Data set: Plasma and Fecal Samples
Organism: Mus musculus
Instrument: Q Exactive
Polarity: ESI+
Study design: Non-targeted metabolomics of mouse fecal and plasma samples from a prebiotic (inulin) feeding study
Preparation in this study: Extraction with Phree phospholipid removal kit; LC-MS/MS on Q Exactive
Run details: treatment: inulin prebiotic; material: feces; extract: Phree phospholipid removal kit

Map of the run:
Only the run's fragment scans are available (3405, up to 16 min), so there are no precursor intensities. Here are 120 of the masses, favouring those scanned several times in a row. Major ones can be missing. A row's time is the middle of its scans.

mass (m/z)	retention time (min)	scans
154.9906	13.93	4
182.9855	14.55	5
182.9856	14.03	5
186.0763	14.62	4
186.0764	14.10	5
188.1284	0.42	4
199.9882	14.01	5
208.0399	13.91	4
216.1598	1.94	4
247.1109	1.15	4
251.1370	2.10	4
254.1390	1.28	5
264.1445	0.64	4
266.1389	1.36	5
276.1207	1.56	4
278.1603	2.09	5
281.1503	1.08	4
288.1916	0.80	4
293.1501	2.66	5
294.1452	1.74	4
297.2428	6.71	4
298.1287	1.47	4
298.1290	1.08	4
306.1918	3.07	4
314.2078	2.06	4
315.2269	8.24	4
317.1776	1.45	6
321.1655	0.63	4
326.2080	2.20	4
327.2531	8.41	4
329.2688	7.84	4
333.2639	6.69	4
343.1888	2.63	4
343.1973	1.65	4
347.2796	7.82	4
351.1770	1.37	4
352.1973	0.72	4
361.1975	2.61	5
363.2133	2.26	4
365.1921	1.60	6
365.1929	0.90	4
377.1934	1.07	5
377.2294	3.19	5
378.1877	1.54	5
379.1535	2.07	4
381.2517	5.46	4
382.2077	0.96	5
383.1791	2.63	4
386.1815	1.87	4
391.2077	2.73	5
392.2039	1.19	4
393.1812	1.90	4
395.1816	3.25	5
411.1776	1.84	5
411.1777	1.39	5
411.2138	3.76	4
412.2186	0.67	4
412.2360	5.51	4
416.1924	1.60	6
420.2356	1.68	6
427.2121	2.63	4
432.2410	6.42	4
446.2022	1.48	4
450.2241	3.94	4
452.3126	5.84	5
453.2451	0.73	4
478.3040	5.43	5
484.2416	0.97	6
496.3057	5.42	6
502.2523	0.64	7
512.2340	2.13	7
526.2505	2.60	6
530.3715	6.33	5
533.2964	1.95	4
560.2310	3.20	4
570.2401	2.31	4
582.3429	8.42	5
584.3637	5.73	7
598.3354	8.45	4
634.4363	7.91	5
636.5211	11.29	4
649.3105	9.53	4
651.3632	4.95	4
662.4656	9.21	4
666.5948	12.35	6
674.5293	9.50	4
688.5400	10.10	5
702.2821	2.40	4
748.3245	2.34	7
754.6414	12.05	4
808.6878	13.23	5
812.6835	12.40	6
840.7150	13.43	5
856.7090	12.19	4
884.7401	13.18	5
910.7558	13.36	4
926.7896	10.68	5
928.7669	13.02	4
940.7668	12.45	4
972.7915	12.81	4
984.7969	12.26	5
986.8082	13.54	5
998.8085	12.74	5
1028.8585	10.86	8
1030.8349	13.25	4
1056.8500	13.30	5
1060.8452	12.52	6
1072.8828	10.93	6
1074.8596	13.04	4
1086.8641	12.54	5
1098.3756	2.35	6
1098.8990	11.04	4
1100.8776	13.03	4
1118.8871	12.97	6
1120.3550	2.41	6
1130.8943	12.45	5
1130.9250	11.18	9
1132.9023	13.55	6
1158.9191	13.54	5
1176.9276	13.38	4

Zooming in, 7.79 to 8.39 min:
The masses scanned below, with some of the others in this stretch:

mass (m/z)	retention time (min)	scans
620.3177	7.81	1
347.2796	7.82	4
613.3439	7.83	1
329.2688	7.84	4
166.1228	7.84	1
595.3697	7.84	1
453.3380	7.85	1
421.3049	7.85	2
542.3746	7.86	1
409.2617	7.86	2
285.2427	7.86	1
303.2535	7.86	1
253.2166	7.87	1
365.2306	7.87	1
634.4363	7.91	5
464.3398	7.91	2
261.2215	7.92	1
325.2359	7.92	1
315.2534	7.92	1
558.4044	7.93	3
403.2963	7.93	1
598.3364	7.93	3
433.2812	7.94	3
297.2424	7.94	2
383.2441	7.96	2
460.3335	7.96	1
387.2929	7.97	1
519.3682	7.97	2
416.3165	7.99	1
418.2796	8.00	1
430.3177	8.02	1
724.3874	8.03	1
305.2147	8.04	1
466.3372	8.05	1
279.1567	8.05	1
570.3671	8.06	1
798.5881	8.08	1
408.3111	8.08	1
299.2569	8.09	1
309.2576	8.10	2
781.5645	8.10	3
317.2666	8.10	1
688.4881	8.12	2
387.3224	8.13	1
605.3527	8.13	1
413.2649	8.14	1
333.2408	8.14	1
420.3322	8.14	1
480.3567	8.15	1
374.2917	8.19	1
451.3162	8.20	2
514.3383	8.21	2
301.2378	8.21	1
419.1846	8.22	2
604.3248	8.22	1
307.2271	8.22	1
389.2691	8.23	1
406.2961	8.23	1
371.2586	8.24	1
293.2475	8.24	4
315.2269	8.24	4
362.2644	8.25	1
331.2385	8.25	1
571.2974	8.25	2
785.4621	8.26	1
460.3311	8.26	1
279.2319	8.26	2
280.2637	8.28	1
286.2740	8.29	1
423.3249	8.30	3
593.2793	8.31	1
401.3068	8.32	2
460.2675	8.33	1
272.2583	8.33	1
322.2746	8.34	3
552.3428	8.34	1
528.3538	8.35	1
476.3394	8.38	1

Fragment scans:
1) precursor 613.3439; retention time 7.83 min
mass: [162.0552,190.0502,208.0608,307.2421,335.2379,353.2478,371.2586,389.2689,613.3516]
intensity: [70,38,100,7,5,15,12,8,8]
Tentative formulas, best first: C29H49N4O10+ 0.38. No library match.

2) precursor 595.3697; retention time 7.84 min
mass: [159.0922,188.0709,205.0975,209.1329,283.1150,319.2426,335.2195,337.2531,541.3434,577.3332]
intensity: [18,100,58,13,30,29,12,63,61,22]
Fragments with one fitting formula: 159.0922 C10H11N2+. No confident formula. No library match.

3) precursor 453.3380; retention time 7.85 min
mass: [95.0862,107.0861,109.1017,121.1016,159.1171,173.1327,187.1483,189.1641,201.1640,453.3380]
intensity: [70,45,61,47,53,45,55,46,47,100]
The ion is C30H45O3+.
Assigned peaks: 453.3380 = C30H45O3+ precursor | 201.1640 = C15H21+ | 189.1641 = C14H21+ | 187.1483 = C14H19+ | 173.1327 = C13H17+ | 159.1171 = C12H15+ | 121.1016 = C9H13+ | 109.1017 = C8H13+ | 107.0861 = C8H11+ | 95.0862 = C7H11+

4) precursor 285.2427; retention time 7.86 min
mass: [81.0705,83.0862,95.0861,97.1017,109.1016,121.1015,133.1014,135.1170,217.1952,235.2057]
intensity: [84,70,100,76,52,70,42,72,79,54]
The ion is C17H33O3+.
Assigned peaks: 235.2057 = C16H27O+ | 217.1952 = C16H25+ | 135.1170 = C10H15+ | 133.1014 = C10H13+ | 121.1015 = C9H13+ | 109.1016 = C8H13+ | 97.1017 = C7H13+ | 95.0861 = C7H11+ | 83.0862 = C6H11+ | 81.0705 = C6H9+

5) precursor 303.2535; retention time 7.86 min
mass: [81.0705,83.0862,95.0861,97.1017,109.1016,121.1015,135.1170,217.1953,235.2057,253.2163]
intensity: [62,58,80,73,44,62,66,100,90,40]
C17H35O4+; most likely C17H34O4 as [M+H]+. No structure assigned.
Assigned peaks: 253.2163 = C16H29O2+ | 235.2057 = C16H27O+ | 217.1953 = C16H25+ | 135.1170 = C10H15+ | 121.1015 = C9H13+ | 109.1016 = C8H13+ | 97.1017 = C7H13+ | 95.0861 = C7H11+ | 83.0862 = C6H11+ | 81.0705 = C6H9+
Chance of each structure for C17H34O4 [M+H]+: methyl 10,16-dihydroxyhexadecanoate, COC(=O)CCCCCCCCC(O)CCCCCCO 0.28 | methyl 9,16-dihydroxyhexadecanoate, COC(=O)CCCCCCCC(O)CCCCCCCO 0.14 | methyl 7,16-dihydroxyhexadecanoate, COC(=O)CCCCCC(O)CCCCCCCCCO 0.04 | methyl 8,16-dihydroxyhexadecanoate, COC(=O)CCCCCCC(O)CCCCCCCCO 0.03 | other 0.51

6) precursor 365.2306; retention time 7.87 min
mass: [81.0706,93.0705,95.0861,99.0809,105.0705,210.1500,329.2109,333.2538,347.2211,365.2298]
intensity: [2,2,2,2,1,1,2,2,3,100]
The ion is C19H34NaO5+. Another ion of the same compound would help confirm this.
Assigned peaks: 365.2298 = C19H34NaO5+ precursor | 347.2211 = C19H32NaO4+ | 105.0705 = C8H9+ | 99.0809 = C6H11O+ | 95.0861 = C7H11+ | 93.0705 = C7H9+ | 81.0706 = C6H9+

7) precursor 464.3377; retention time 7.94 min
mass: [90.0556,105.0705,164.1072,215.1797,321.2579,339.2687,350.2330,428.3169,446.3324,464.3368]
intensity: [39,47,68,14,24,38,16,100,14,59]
[M+H]+ of C27H45NO5. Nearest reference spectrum Ala-DCA, CC(NC(=O)CCC(C)C1CCC2C3CCC4CC(O)CCC4(C)C3CC(O)C12C)C(=O)O; the fit is partial, so an isomer is as likely. Could also be Ala-HDCA (CC(NC(=O)CCC(C)C1CCC2C3CC(O)C4CC(O)CCC4(C)C3CCC12C)C(=O)O).
Assigned peaks: 464.3368 = C27H46NO5+ precursor | 428.3169 = C27H42NO3+ | 339.2687 = C24H35O+ | 321.2579 = C24H33+ | 215.1797 = C16H23+ | 105.0705 = C8H9+ | 90.0556 = C3H8NO2+

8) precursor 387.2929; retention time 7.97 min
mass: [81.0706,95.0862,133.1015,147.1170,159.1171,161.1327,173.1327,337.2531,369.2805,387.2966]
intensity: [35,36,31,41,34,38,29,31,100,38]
Fragments with one fitting formula: 173.1327 C13H17+, 161.1327 C12H17+, 159.1171 C12H15+, 147.1170 C11H15+, 133.1015 C10H13+, 95.0862 C7H11+, 81.0706 C6H9+. No confident formula. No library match.

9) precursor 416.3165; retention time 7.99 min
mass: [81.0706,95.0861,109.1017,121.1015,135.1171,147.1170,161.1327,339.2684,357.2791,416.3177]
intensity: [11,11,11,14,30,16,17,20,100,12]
The ion is C26H42NO3+. Class: Steroids and steroid derivatives.
Assigned peaks: 416.3177 = C26H42NO3+ precursor | 357.2791 = C24H37O2+ | 339.2684 = C24H35O+ | 161.1327 = C12H17+ | 147.1170 = C11H15+ | 135.1171 = C10H15+ | 121.1015 = C9H13+ | 109.1017 = C8H13+ | 95.0861 = C7H11+ | 81.0706 = C6H9+

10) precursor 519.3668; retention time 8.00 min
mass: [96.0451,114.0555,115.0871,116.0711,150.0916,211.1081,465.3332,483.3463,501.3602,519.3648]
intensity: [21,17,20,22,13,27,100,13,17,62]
C26H51N2O8+; most likely C26H50N2O8 as [M+H]+. No structure assigned.
Assigned peaks: 519.3648 = C26H51N2O8+ precursor | 483.3463 = C26H47N2O6+ | 465.3332 = C26H45N2O5+ | 211.1081 = C10H15N2O3+ | 150.0916 = C9H12NO+ | 116.0711 = C5H10NO2+ | 115.0871 = C5H11N2O+ | 114.0555 = C5H8NO2+ | 96.0451 = C5H6NO+

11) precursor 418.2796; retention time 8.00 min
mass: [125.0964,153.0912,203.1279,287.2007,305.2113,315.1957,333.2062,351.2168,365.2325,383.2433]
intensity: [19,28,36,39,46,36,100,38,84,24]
C21H40NO7+; most likely C21H36O7 as [M+NH4]+. No structure assigned.
Assigned peaks: 383.2433 = C21H35O6+ | 365.2325 = C21H33O5+ | 351.2168 = C20H31O5+ | 333.2062 = C20H29O4+ | 315.1957 = C20H27O3+ | 305.2113 = C19H29O3+ | 287.2007 = C19H27O2+ | 203.1279 = C10H19O4+ | 153.0912 = C9H13O2+ | 125.0964 = C8H13O+

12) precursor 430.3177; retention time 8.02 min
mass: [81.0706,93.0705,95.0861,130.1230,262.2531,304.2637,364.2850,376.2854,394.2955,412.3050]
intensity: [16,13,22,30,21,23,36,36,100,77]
Tentative composition C23H44NO6+.
Assigned peaks: 412.3050 = C23H42NO5+ | 394.2955 = C23H40NO4+ | 376.2854 = C23H38NO3+ | 364.2850 = C22H38NO3+ | 304.2637 = C20H34NO+ | 262.2531 = C18H32N+ | 130.1230 = C7H16NO+ | 95.0861 = C7H11+ | 93.0705 = C7H9+ | 81.0706 = C6H9+

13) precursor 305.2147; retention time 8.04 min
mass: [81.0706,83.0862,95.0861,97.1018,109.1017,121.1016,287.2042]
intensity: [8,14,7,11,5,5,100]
The ion is C16H33O3S+.
Assigned peaks: 287.2042 = C16H31O2S+ | 121.1016 = C9H13+ | 109.1017 = C8H13+ | 97.1018 = C7H13+ | 95.0861 = C7H11+ | 83.0862 = C6H11+ | 81.0706 = C6H9+

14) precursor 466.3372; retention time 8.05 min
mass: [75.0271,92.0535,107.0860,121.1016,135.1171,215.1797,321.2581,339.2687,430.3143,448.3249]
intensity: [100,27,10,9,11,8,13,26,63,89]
C27H48NO3S+; most likely C27H47NO3S as [M+H]+. No structure assigned.
Assigned peaks: 448.3249 = C27H46NO2S+ | 430.3143 = C27H44NOS+ | 339.2687 = C24H35O+ | 321.2581 = C24H33+ | 215.1797 = C16H23+ | 135.1171 = C10H15+ | 121.1016 = C9H13+ | 107.0860 = C8H11+ | 92.0535 = C3H10NS+ | 75.0271 = C3H7S+
Chance of each structure for C27H47NO3S [M+H]+: CSCCNC(=O)CCC(C)C1CCC2C3CCC4CC(O)CCC4(C)C3CC(O)C12C 0.16 | CSCCNC(=O)CCC(C)C1CCC2C3C(O)CC4CC(O)CCC4(C)C3CCC12C 0.11 | CSCCNC(=O)CCC(C)C1CCC2C3CC(O)C4CC(O)CCC4(C)C3CCC12C (in silico) 0.03 | other 0.70

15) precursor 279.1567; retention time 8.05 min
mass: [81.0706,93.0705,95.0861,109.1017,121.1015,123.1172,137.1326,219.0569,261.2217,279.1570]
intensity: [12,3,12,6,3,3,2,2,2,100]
C14H24NaO4+; most likely C14H24O4 as [M+Na]+. No structure assigned.
Assigned peaks: 279.1570 = C14H24NaO4+ precursor | 137.1326 = C10H17+ | 123.1172 = C9H15+ | 121.1015 = C9H13+ | 109.1017 = C8H13+ | 95.0861 = C7H11+ | 93.0705 = C7H9+ | 81.0706 = C6H9+

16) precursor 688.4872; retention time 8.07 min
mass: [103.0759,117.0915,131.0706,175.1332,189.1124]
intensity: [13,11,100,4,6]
C33H70NO13+; most likely C33H66O13 as [M+NH4]+. No structure assigned.
Assigned peaks: 189.1124 = C9H17O4+ | 175.1332 = C9H19O3+ | 131.0706 = C6H11O3+ | 117.0915 = C6H13O2+ | 103.0759 = C5H11O2+
Chance of each structure for C33H66O13 [M+NH4]+: CC(O)COC(C)COC(C)COC(C)COC(C)COC(C)COC(C)COC(C)COC(C)COC(C)COC(C)C(=O)O (in silico) 0.12 | CC(O)COC(C)COC(C)COC(C)COC(C)COC(C)COC(C)COC(C)COC(C)COC(C)COCCC(=O)O 0.06 | other 0.82

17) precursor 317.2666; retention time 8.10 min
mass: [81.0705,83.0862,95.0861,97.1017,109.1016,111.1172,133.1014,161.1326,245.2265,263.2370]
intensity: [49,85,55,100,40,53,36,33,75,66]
C18H37O4+; most likely C18H36O4 as [M+H]+. No structure assigned. Class: Fatty Acyls.
Assigned peaks: 263.2370 = C18H31O+ | 245.2265 = C18H29+ | 161.1326 = C12H17+ | 133.1014 = C10H13+ | 111.1172 = C8H15+ | 109.1016 = C8H13+ | 97.1017 = C7H13+ | 95.0861 = C7H11+ | 83.0862 = C6H11+ | 81.0705 = C6H9+

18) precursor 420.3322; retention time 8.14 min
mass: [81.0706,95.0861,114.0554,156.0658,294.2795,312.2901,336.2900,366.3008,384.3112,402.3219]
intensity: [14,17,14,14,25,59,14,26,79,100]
C22H46NO6+; most likely C22H45NO6 as [M+H]+. No structure assigned.
Assigned peaks: 402.3219 = C22H44NO5+ | 384.3112 = C22H42NO4+ | 366.3008 = C22H40NO3+ | 336.2900 = C21H38NO2+ | 312.2901 = C19H38NO2+ | 294.2795 = C19H36NO+ | 156.0658 = C7H10NO3+ | 114.0554 = C5H8NO2+ | 95.0861 = C7H11+ | 81.0706 = C6H9+
Chance of each structure for C22H45NO6 [M+H]+: 5-amino-1,2,3,4,22-pentahydroxydocosan-6-one, NC(C(=O)CCCCCCCCCCCCCCCCO)C(O)C(O)C(O)CO 0.07 | 3,4,5,6-tetrahydroxy-2-(3-hydroxyhexadecylamino)hexanal, CCCCCCCCCCCCCC(O)CCNC(C=O)C(O)C(O)C(O)CO 0.07 | CCCCCCCCCCCCCC(O)CCC1(O)OC(CO)C(O)C(O)C1N 0.03 | other 0.83

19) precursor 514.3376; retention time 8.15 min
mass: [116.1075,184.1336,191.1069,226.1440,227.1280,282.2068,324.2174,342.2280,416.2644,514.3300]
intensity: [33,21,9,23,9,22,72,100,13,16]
Tentative formulas, best first: C27H48NO8+ 0.79. If C27H48NO8+: fragments: 416.2644 C21H38NO7+, 342.2280 C18H32NO5+, 324.2174 C18H30NO4+, 282.2068 C16H28NO3+, 227.1280 C12H19O4+, 226.1440 C12H20NO3+, 191.1069 C12H15O2+, 184.1336 C10H18NO2+, 116.1075 C6H14NO+. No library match.

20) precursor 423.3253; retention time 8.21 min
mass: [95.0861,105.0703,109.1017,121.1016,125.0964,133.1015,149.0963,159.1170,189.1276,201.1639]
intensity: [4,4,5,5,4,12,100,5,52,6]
The ion is C29H43O2+. Class: Prenol lipids.
Assigned peaks: 201.1639 = C15H21+ | 189.1276 = C13H17O+ | 159.1170 = C12H15+ | 149.0963 = C10H13O+ | 133.1015 = C10H13+ | 125.0964 = C8H13O+ | 121.1016 = C9H13+ | 109.1017 = C8H13+ | 105.0703 = C8H9+ | 95.0861 = C7H11+

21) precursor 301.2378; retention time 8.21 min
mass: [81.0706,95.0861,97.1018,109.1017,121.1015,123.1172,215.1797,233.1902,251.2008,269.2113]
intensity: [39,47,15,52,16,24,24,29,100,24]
C17H33O4+; most likely C17H32O4 as [M+H]+. No structure assigned.
Assigned peaks: 269.2113 = C16H29O3+ | 251.2008 = C16H27O2+ | 233.1902 = C16H25O+ | 215.1797 = C16H23+ | 123.1172 = C9H15+ | 121.1015 = C9H13+ | 109.1017 = C8H13+ | 97.1018 = C7H13+ | 95.0861 = C7H11+ | 81.0706 = C6H9+
Chance of each structure for C17H32O4 [M+H]+: methyl 16-hydroxy-9-oxohexadecanoate, COC(=O)CCCCCCCC(=O)CCCCCCCO 0.32 | 16-methoxy-16-oxohexadecanoic acid, COC(=O)CCCCCCCCCCCCCCC(=O)O 0.03 | methyl 16-hydroxy-8-oxohexadecanoate, COC(=O)CCCCCCC(=O)CCCCCCCCO 0.03 | other 0.62

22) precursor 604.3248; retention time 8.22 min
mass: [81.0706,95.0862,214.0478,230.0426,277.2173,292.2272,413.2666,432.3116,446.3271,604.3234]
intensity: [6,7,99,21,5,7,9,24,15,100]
C34H47NNaO7+; most likely C34H47NO7 as [M+Na]+. No structure assigned. Another ion of the same compound would help confirm this.
Assigned peaks: 604.3234 = C34H47NNaO7+ precursor | 413.2666 = C24H38NaO4+ | 292.2272 = C18H30NO2+ | 277.2173 = C18H29O2+ | 230.0426 = C10H9NNaO4+ | 214.0478 = C10H9NNaO3+ | 95.0862 = C7H11+ | 81.0706 = C6H9+

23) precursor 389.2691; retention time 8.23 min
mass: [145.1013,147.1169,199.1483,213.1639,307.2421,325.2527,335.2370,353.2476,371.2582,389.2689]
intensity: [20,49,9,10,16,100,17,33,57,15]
The ion is C24H37O4+.
Assigned peaks: 389.2689 = C24H37O4+ precursor | 371.2582 = C24H35O3+ | 353.2476 = C24H33O2+ | 335.2370 = C24H31O+ | 325.2527 = C23H33O+ | 307.2421 = C23H31+ | 213.1639 = C16H21+ | 199.1483 = C15H19+ | 147.1169 = C11H15+ | 145.1013 = C11H13+

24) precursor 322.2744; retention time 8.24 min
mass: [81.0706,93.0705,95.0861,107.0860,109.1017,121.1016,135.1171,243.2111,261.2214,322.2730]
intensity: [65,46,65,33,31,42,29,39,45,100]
Tentatively the lipid NAE 18:3 (C20H35NO2, [M+H]+).
Assigned peaks: 322.2730 = C20H36NO2+ precursor | 261.2214 = C18H29O+ | 243.2111 = C18H27+ | 135.1171 = C10H15+ | 121.1016 = C9H13+ | 109.1017 = C8H13+ | 107.0860 = C8H11+ | 95.0861 = C7H11+ | 93.0705 = C7H9+ | 81.0706 = C6H9+

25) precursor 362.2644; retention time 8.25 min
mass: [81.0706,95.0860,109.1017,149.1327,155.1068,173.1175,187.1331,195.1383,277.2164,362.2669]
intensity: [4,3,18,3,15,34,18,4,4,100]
Fragments with one fitting formula: 149.1327 C11H17+, 109.1017 C8H13+, 95.0860 C7H11+, 81.0706 C6H9+. Tentative formulas, best first: C17H36N3O5+ 0.24. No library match.

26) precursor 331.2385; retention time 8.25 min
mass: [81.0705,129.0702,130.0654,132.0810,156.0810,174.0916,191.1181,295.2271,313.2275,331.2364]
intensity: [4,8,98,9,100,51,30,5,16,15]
Tentative composition C20H31N2O2+.
Assigned peaks: 331.2364 = C20H31N2O2+ precursor | 313.2275 = C20H29N2O+ | 191.1181 = C11H15N2O+ | 174.0916 = C11H12NO+ | 156.0810 = C11H10N+ | 132.0810 = C9H10N+ | 130.0654 = C9H8N+ | 129.0702 = C10H9+ | 81.0705 = C6H9+

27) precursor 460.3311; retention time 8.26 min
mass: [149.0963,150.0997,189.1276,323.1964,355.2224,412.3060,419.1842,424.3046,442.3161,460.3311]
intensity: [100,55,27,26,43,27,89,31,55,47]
Fragments with one fitting formula: 149.0963 C10H13O+. No confident formula. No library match.

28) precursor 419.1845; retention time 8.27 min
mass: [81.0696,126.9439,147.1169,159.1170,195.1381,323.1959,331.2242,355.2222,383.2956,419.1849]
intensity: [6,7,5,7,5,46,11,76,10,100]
Fragments with one fitting formula: 159.1170 C12H15+, 147.1169 C11H15+, 81.0696 C6H9+. Tentative formulas, best first: C18H31N2O7S+ 0.17. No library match.

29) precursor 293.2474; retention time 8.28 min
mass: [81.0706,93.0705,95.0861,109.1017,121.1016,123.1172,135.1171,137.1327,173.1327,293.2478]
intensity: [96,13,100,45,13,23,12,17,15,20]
The ion is C19H33O2+.
Assigned peaks: 293.2478 = C19H33O2+ precursor | 137.1327 = C10H17+ | 135.1171 = C10H15+ | 123.1172 = C9H15+ | 121.1016 = C9H13+ | 109.1017 = C8H13+ | 95.0861 = C7H11+ | 93.0705 = C7H9+ | 81.0706 = C6H9+

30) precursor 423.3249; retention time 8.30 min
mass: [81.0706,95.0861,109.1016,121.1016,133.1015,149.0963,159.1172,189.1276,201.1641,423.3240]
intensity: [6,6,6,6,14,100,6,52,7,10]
The ion is C29H43O2+.
Assigned peaks: 423.3240 = C29H43O2+ precursor | 201.1641 = C15H21+ | 189.1276 = C13H17O+ | 159.1172 = C12H15+ | 149.0963 = C10H13O+ | 133.1015 = C10H13+ | 121.1016 = C9H13+ | 109.1016 = C8H13+ | 95.0861 = C7H11+ | 81.0706 = C6H9+

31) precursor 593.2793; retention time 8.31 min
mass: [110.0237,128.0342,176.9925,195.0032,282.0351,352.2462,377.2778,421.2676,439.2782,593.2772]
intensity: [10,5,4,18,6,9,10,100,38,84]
Fragments with one fitting formula: 128.0342 C5H6NO3+, 110.0237 C5H4NO2+. No confident formula. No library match.

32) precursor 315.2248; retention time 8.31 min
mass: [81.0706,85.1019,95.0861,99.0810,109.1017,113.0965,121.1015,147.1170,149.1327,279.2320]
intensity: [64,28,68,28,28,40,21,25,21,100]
Fragments with one fitting formula: 113.0965 C7H13O+, 109.1017 C8H13+, 99.0810 C6H11O+, 95.0861 C7H11+, 85.1019 C6H13+, 81.0706 C6H9+. No confident formula. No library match.

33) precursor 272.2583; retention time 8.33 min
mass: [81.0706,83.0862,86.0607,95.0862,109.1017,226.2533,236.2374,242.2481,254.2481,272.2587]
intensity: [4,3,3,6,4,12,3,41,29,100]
[M+H]+ of C16H33NO2; a weak lead is 3-dehydrohexadecasphinganine, CCCCCCCCCCCCCC(=O)C(N)CO or something close to it.
Assigned peaks: 272.2587 = C16H34NO2+ precursor | 254.2481 = C16H32NO+ | 242.2481 = C15H32NO+ | 236.2374 = C16H30N+ | 226.2533 = C15H32N+ | 109.1017 = C8H13+ | 95.0862 = C7H11+ | 86.0607 = C4H8NO+ | 83.0862 = C6H11+ | 81.0706 = C6H9+

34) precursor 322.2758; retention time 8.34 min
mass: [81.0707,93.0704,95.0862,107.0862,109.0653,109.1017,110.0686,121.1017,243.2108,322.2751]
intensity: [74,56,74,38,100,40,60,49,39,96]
The ion is C20H36NO2+.
Assigned peaks: 322.2751 = C20H36NO2+ precursor | 243.2108 = C18H27+ | 121.1017 = C9H13+ | 109.1017 = C8H13+ | 109.0653 = C7H9O+ | 107.0862 = C8H11+ | 95.0862 = C7H11+ | 93.0704 = C7H9+ | 81.0707 = C6H9+

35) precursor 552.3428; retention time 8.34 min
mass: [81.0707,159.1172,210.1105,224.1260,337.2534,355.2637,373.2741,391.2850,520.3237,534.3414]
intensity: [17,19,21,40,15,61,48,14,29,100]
Fragments with one fitting formula: 159.1172 C12H15+, 81.0707 C6H9+. No confident formula. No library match.

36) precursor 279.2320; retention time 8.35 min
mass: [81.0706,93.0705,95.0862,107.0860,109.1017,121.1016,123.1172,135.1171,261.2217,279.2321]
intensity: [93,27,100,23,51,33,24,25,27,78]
The ion is C18H31O2+. Class: Fatty Acyls.
Assigned peaks: 279.2321 = C18H31O2+ precursor | 261.2217 = C18H29O+ | 135.1171 = C10H15+ | 123.1172 = C9H15+ | 121.1016 = C9H13+ | 109.1017 = C8H13+ | 107.0860 = C8H11+ | 95.0862 = C7H11+ | 93.0705 = C7H9+ | 81.0706 = C6H9+

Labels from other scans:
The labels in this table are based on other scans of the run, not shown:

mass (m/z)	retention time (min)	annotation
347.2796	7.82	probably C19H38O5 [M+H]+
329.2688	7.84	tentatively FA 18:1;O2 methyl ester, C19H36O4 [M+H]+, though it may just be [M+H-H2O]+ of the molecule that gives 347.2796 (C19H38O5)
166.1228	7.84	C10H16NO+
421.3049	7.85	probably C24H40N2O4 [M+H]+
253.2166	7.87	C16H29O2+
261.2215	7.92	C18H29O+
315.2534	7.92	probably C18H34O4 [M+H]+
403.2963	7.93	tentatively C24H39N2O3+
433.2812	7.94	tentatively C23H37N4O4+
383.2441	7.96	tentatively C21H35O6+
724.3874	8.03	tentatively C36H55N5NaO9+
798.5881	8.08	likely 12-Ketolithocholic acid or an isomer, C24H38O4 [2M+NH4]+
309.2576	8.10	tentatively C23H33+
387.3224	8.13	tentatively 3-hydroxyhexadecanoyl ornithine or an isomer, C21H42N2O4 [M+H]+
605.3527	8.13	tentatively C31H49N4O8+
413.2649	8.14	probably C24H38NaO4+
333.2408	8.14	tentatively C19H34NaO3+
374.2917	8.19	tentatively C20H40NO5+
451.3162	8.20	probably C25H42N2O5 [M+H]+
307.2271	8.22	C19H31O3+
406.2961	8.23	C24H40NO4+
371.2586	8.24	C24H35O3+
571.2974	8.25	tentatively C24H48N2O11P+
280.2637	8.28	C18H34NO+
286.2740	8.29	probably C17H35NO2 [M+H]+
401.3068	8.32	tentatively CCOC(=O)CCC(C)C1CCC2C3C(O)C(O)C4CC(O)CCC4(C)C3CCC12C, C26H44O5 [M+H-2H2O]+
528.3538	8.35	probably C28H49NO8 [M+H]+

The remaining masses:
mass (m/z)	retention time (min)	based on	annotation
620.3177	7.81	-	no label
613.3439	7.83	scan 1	no label
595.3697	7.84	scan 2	no label
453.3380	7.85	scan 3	C30H45O3+
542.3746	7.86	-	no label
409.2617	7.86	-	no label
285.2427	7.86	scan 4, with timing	probably [M+H-H2O]+ of the molecule that gives 303.2535 (C17H34O4)
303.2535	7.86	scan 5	probably C17H34O4 [M+H]+
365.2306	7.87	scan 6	probably C19H34NaO5+
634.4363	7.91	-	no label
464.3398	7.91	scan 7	tentatively Ala-DCA or an isomer, C27H45NO5 [M+H]+
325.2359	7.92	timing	probably [M+Na]+ of the molecule that gives 303.2535 (C17H34O4)
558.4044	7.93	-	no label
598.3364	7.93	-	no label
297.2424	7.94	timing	probably [M+H-H2O]+ of the molecule that gives 315.2534 (C18H34O4)
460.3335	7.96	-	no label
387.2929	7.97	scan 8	no label
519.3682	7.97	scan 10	probably C26H50N2O8 [M+H]+
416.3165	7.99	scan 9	C26H42NO3+
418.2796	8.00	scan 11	probably C21H36O7 [M+NH4]+
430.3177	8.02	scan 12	tentatively C23H44NO6+
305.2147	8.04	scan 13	C16H33O3S+
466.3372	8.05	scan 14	probably C27H47NO3S [M+H]+
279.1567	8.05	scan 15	probably C14H24O4 [M+Na]+
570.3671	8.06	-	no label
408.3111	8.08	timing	probably [M+NH4]+ of the molecule that gives 798.5881 (likely 12-Ketolithocholic acid or an isomer)
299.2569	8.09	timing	probably [M+H-H2O]+ of the molecule that gives 317.2666 (C18H36O4)
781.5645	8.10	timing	probably [2M+H]+ of the molecule that gives 798.5881 (likely 12-Ketolithocholic acid or an isomer)
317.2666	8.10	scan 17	probably C18H36O4 [M+H]+
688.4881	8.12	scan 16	probably C33H66O13 [M+NH4]+
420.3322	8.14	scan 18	probably C22H45NO6 [M+H]+
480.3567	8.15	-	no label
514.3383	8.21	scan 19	no label
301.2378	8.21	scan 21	probably C17H32O4 [M+H]+
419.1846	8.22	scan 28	no label
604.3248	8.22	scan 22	probably C34H47NO7 [M+Na]+
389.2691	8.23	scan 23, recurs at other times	C24H37O4+ (perhaps background, or a peak's tail)
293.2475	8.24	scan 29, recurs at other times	C19H33O2+ (perhaps background, or a peak's tail)
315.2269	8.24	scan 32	no label
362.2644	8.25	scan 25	no label
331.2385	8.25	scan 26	tentatively C20H31N2O2+
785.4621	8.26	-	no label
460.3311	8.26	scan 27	no label
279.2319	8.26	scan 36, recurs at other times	C18H31O2+ (perhaps background, or a peak's tail)
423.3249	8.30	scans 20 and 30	C29H43O2+
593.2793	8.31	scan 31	no label
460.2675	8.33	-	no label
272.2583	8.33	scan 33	tentatively 3-dehydrohexadecasphinganine or an isomer, C16H33NO2 [M+H]+
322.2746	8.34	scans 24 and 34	tentatively NAE 18:3, C20H35NO2 [M+H]+
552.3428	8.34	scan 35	no label
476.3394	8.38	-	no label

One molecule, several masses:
- At 7.86 min, 3 masses probably come from one molecule, C17H34O4: 303.2535 [M+H]+, 325.2359 [M+Na]+ and 285.2427 [M+H-H2O]+.
- At 7.92 min, 2 masses probably come from one molecule, C18H34O4: 315.2534 [M+H]+ and 297.2424 [M+H-H2O]+.
- At 8.08 min, 3 masses probably come from one molecule, likely 12-Ketolithocholic acid or an isomer (C24H38O4): 798.5881 [2M+NH4]+, 408.3111 [M+NH4]+ and 781.5645 [2M+H]+.
- At 8.10 min, 2 masses probably come from one molecule, C18H36O4: 317.2666 [M+H]+ and 299.2569 [M+H-H2O]+.